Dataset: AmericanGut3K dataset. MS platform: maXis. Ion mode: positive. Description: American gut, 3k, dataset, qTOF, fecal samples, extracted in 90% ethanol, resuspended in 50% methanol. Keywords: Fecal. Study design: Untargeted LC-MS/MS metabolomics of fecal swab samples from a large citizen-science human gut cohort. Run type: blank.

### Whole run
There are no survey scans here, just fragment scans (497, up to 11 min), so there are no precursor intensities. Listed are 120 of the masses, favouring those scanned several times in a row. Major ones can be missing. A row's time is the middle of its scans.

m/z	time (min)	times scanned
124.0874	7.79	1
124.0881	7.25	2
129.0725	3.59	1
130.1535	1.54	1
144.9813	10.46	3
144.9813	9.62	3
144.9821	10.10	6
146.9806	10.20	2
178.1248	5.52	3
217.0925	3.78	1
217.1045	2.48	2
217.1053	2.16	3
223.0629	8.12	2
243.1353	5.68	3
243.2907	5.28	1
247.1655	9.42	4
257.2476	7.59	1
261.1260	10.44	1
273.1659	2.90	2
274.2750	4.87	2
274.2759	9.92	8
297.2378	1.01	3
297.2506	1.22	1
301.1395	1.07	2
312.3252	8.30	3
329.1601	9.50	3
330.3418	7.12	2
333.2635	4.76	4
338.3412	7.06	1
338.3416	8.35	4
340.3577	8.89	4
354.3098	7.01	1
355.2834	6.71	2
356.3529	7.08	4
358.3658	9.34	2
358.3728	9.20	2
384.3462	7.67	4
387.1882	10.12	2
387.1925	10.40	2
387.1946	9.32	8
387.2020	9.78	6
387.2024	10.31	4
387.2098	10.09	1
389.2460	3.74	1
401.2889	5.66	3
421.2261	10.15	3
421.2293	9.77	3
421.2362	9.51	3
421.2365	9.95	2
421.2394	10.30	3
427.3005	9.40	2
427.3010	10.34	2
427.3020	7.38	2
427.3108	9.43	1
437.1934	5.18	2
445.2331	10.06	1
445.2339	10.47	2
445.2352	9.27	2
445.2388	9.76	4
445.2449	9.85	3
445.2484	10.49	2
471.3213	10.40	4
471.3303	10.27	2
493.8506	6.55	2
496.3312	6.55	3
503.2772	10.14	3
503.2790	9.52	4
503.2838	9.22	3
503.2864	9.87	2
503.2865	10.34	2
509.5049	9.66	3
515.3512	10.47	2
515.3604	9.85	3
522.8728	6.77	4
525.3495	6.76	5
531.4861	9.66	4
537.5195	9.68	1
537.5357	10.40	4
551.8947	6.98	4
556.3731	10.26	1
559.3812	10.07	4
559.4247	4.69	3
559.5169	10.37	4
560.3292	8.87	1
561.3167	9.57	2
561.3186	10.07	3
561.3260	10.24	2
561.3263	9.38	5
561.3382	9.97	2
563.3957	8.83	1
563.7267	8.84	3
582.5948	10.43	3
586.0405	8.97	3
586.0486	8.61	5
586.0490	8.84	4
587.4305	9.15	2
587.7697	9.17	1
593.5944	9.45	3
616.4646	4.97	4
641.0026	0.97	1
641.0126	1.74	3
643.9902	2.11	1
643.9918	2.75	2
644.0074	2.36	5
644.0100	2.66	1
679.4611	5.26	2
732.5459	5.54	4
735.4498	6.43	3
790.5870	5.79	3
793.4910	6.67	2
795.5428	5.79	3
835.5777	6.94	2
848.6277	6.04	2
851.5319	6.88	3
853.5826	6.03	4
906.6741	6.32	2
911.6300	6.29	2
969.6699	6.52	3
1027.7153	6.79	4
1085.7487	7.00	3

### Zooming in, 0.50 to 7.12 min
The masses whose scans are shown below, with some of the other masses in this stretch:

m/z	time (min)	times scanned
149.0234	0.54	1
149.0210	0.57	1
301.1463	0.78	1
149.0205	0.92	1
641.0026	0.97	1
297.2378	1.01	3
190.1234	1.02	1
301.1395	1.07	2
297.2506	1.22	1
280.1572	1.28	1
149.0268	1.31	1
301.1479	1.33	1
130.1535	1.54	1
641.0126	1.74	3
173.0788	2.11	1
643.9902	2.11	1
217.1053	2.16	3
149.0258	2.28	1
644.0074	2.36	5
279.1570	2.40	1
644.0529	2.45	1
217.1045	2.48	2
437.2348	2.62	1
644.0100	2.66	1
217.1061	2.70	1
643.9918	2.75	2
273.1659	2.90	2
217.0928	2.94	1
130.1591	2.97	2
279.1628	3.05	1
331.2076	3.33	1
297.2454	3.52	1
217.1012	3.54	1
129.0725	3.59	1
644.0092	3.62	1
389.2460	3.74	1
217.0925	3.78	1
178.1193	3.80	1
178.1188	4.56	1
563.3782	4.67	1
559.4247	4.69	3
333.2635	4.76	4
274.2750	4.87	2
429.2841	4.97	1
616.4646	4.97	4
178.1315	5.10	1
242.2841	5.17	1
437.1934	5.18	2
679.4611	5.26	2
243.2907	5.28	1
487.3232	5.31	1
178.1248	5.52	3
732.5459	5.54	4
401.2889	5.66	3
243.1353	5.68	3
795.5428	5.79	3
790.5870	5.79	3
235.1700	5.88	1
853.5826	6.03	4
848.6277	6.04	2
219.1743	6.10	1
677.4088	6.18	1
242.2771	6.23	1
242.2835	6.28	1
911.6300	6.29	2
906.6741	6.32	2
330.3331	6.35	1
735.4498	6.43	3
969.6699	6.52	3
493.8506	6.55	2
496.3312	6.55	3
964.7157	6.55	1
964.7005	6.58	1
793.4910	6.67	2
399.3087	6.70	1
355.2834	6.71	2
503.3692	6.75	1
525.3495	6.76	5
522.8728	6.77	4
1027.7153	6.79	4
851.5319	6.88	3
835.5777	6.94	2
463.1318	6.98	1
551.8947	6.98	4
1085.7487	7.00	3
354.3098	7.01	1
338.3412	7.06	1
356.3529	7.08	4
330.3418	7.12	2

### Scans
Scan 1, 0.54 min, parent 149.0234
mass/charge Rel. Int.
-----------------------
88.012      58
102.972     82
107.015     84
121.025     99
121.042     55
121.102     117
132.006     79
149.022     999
Tentative composition C8H5O3+.

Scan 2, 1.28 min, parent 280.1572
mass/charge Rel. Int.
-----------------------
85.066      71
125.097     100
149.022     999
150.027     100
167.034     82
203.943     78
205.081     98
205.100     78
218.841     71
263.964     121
No confident match or formula.

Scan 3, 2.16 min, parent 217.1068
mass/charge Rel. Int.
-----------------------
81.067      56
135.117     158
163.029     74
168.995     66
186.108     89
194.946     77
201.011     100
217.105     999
Tentative composition C10H17O5+. A better scan would help confirm this.

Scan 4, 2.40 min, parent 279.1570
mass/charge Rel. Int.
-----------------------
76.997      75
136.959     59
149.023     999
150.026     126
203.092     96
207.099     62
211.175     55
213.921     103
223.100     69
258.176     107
Tentative composition C14H24NaO4+.

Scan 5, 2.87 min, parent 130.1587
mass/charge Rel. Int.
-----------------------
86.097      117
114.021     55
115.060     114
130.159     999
The ion is C8H20N+.

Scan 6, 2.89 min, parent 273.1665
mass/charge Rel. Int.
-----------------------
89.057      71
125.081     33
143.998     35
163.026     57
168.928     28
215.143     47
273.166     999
Tentative composition C12H26NaO5+. A better scan would help confirm this.

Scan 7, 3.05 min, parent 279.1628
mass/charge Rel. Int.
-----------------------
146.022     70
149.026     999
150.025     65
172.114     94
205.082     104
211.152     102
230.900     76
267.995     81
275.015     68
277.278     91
Candidate ion formulas, none certain: C14H23N4S+, score 0.09.

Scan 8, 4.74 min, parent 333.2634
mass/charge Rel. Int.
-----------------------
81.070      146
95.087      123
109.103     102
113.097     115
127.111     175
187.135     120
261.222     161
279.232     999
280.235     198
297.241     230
Ion C18H37O5+, likely [M+H]+ of C18H36O5; structure open. A better scan would help confirm this. (p = 0.76).
Annotated peaks: 297.241 = C18H33O3+ loss of 2 H2O; 279.232 = C18H31O2+ loss of 3 H2O; 261.222 = C18H29O+; 127.111 = C8H15O+; 81.070 = C6H9+
Structure candidates for C18H36O5 [M+H]+, most likely first: Isophloionolic acid, O=C(O)CCCCCCCC(O)C(O)CCCCCCCCO, p=5%; 9,10,13-trihydroxystearic acid, CCCCCC(O)CCC(O)C(O)CCCCCCCC(=O)O, p=3%; 9,10,12-trihydroxyoctadecanoic acid, CCCCCCC(O)CC(O)C(O)CCCCCCCC(=O)O, p=3%; not listed, p=89%

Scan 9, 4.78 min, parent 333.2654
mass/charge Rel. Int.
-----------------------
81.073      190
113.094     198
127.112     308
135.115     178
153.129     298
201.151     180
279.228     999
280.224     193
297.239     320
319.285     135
The ion is C18H37O5+. A better scan would help confirm this. Some main peaks are unassigned, so the spectrum may be mixed.

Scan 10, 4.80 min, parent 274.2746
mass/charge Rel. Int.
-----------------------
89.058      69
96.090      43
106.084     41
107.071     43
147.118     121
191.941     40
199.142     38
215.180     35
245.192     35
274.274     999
Tentative composition C16H36NO2+. A better scan would help confirm this.

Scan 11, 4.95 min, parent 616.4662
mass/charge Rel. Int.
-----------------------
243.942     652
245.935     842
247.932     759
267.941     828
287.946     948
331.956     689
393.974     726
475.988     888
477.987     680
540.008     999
Tentative composition C30H66NO11+. A better scan would help confirm this. Some main peaks are unassigned, so the spectrum may be mixed.

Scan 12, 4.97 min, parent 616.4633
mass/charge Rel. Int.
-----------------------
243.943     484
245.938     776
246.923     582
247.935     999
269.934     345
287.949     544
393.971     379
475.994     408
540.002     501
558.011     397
Tentative composition C30H66NO11+. A better scan would help confirm this. Some main peaks are unassigned, so the spectrum may be mixed.

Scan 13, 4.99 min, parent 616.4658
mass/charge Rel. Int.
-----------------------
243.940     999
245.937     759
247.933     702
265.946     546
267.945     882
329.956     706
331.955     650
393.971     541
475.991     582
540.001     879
Tentative composition C30H66NO11+. A better scan would help confirm this. Some main peaks are unassigned, so the spectrum may be mixed.

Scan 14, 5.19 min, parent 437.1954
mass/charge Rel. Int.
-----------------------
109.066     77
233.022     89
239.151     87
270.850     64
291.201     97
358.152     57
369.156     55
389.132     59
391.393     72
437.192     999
Tentative composition C24H30NaO6+. A better scan would help confirm this.

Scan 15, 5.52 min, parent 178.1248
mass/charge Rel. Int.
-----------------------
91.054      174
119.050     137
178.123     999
Tentative composition C11H16NO+. (p = 0.85).
Annotated peaks: 178.123 = C11H16NO+ precursor; 91.054 = C7H7+ loss of C4H9NO

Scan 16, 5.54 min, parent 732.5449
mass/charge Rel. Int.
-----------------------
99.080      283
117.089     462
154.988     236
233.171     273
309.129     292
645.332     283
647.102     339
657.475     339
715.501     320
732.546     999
Tentative composition C36H78NO13+. A better scan would help confirm this. Some main peaks are unassigned, so the spectrum may be mixed.

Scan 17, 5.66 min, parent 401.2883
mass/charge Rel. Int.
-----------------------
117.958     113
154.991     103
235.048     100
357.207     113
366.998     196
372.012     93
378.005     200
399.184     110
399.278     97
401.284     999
The ion is C20H42NaO6+. This ion alone may not settle the call.

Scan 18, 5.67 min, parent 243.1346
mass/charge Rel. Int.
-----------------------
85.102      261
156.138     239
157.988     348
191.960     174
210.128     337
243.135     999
Tentative composition C14H20NaO2+. A better scan would help confirm this.

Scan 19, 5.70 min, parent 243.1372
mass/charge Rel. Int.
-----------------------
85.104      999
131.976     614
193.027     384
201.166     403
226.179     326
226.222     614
Tentative composition C14H20NaO2+. A better scan would help confirm this.

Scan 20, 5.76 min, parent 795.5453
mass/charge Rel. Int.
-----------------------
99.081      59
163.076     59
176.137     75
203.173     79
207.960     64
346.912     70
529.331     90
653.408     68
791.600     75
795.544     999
Tentative composition C39H80NaO14+. This ion alone may not settle the call.

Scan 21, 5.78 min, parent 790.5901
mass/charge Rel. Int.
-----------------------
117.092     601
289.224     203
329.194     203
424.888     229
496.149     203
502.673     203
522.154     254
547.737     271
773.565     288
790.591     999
Tentative composition C39H84NO14+. A better scan would help confirm this.

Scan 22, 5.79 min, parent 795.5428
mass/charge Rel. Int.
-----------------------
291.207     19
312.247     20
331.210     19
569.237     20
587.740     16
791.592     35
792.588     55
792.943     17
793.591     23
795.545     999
Tentative composition C39H80NaO14+. This ion alone may not settle the call.

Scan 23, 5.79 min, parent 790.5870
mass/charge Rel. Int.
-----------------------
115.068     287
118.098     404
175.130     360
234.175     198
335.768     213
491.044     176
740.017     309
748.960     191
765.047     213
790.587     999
Tentative composition C39H84NO14+. A better scan would help confirm this. Some main peaks are unassigned, so the spectrum may be mixed.

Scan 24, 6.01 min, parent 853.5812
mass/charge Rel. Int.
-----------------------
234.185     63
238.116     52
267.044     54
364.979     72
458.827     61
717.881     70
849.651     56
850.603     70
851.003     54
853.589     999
Tentative composition C42H86NaO15+. This ion alone may not settle the call.

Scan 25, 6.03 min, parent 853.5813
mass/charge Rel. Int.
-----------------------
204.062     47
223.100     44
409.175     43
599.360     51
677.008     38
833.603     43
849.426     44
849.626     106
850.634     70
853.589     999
Tentative composition C42H86NaO15+. This ion alone may not settle the call.

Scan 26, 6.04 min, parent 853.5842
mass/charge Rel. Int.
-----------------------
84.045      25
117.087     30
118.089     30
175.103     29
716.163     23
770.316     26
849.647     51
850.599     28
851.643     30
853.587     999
Tentative composition C42H86NaO15+. This ion alone may not settle the call.

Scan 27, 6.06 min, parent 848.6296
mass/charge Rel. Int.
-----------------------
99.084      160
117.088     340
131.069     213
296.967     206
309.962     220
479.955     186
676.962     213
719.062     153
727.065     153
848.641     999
Tentative composition C42H90NO15+. A better scan would help confirm this. Some main peaks are unassigned, so the spectrum may be mixed.

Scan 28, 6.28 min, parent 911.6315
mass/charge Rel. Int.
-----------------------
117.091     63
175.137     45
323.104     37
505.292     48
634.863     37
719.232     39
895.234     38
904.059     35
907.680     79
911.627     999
Tentative composition C45H92NaO16+. This ion alone may not settle the call.

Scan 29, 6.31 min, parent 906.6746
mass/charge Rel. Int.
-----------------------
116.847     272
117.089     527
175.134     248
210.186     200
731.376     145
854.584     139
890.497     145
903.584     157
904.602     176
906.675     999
Tentative composition C45H96NO16+. This ion alone may not settle the call. Some main peaks are unassigned, so the spectrum may be mixed.

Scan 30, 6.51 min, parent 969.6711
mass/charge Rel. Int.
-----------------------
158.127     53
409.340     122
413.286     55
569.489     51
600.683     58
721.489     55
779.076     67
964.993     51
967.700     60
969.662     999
The ion is C48H98NaO17+. This ion alone may not settle the call.

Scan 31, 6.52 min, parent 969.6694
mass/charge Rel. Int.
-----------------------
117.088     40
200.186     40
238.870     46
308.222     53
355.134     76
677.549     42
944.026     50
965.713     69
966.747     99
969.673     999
The ion is C48H98NaO17+. This ion alone may not settle the call.

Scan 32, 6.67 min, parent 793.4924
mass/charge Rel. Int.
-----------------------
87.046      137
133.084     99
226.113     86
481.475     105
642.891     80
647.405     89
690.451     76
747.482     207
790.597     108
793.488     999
The ion is C38H74NaO15+. This ion alone may not settle the call.

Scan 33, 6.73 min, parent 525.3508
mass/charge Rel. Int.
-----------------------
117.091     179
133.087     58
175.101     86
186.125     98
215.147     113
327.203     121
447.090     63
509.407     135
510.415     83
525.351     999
By mass alone: 117.091 C6H13O2+.

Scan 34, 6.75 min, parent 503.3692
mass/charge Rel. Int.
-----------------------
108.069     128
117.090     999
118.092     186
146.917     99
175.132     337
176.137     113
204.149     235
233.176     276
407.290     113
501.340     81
Tentative composition C31H51O5+. A better scan would help confirm this. (p = 0.75).
Annotated peaks: 233.176 = C12H25O4+; 204.149 = C14H20O+•; 175.132 = C9H19O3+; 117.090 = C6H13O2+

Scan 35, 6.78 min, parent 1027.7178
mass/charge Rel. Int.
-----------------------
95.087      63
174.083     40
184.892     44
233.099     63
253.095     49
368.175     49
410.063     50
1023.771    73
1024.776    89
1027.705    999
Tentative composition C51H104NaO18+. This ion alone may not settle the call.

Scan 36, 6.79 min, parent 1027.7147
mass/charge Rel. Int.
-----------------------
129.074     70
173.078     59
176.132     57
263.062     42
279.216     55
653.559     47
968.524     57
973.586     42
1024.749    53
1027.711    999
Tentative composition C51H104NaO18+. This ion alone may not settle the call.

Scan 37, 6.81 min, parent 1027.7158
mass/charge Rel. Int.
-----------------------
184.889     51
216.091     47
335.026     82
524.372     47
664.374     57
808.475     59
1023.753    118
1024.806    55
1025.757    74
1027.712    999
Tentative composition C51H104NaO18+. This ion alone may not settle the call.

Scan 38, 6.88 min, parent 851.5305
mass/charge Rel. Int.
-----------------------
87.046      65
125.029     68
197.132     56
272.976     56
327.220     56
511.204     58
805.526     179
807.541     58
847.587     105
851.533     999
Mass differences fit CO2 to 807.541, CH2O2 to 805.526.

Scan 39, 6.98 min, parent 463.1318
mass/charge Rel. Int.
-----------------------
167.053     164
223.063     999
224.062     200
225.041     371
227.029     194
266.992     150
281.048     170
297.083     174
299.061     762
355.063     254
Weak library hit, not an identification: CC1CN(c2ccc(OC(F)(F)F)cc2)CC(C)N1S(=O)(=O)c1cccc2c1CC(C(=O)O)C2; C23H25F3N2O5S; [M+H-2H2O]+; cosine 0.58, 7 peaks.

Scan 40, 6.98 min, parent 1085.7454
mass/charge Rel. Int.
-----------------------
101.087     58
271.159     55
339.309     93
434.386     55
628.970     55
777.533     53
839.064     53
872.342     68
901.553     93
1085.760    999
Tentative composition C54H110NaO19+. This ion alone may not settle the call.

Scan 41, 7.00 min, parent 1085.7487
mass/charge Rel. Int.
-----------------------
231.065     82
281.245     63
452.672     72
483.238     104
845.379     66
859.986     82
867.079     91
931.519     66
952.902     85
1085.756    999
Tentative composition C54H110NaO19+. This ion alone may not settle the call.

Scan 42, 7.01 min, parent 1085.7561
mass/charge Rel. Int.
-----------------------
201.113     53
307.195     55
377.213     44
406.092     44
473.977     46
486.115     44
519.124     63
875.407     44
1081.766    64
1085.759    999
Tentative composition C54H110NaO19+. This ion alone may not settle the call.

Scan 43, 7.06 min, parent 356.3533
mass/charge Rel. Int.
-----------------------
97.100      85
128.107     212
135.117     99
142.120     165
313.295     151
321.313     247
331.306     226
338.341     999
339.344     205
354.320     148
Ion C22H46NO2+, likely [M+H]+ of C22H45NO2; structure open. (p = 0.80).
Annotated peaks: 338.341 = C22H44NO+ loss of H2O; 321.313 = C22H41O+ loss of H2O + NH3; 135.117 = C10H15+; 128.107 = C7H14NO+; 97.100 = C7H13+

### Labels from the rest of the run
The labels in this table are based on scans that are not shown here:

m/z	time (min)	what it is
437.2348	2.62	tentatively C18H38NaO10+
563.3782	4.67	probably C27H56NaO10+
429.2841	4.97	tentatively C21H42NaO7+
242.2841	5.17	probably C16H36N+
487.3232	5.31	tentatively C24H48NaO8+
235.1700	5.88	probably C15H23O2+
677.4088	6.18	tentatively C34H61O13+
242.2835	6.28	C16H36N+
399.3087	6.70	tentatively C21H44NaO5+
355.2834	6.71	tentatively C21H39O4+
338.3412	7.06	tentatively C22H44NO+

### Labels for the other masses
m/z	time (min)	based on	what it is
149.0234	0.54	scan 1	tentatively C8H5O3+
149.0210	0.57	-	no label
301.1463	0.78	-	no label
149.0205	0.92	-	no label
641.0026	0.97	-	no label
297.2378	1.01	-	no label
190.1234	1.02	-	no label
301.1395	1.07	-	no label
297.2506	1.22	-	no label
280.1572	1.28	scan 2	no label
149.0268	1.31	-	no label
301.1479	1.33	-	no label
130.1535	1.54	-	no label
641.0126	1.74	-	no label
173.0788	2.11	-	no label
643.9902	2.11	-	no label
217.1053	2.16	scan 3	tentatively C10H17O5+
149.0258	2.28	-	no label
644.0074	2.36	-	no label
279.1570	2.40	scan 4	tentatively C14H24NaO4+
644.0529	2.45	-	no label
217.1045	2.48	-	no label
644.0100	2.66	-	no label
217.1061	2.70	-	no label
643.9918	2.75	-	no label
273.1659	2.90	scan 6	tentatively C12H26NaO5+
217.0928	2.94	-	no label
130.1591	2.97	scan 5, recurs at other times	probably C8H20N+ (perhaps background, or a peak's tail)
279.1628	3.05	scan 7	no label
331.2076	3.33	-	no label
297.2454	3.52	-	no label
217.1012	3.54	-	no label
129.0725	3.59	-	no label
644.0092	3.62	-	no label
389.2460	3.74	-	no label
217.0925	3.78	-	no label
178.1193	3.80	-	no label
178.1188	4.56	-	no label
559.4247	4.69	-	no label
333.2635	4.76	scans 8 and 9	probably C18H36O5 [M+H]+
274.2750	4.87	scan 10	tentatively C16H36NO2+
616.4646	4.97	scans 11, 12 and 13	tentatively C30H66NO11+ (the spectrum may be mixed)
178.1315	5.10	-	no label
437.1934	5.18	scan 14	tentatively C24H30NaO6+
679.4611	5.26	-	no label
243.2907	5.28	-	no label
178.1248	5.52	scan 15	tentatively C11H16NO+
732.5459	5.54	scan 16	tentatively C36H78NO13+ (the spectrum may be mixed)
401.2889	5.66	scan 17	probably C20H42NaO6+
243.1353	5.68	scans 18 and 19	tentatively C14H20NaO2+
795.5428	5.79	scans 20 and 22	tentatively C39H80NaO14+
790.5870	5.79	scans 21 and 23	tentatively C39H84NO14+
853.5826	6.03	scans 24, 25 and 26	tentatively C42H86NaO15+
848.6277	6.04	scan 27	tentatively C42H90NO15+ (the spectrum may be mixed)
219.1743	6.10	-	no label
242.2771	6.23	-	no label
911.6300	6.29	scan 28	tentatively C45H92NaO16+
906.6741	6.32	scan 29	tentatively C45H96NO16+ (the spectrum may be mixed)
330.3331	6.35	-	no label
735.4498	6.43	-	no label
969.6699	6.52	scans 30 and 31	probably C48H98NaO17+
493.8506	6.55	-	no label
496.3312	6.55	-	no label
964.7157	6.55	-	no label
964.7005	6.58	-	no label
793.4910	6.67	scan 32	probably C38H74NaO15+
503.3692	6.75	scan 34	tentatively C31H51O5+
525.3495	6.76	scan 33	no label
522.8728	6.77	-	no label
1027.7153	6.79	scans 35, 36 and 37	tentatively C51H104NaO18+
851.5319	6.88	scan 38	no label
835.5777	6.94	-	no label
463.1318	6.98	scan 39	no label
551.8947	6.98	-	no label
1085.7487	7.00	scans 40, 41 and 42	tentatively C54H110NaO19+
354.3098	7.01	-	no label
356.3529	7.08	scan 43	probably C22H45NO2 [M+H]+
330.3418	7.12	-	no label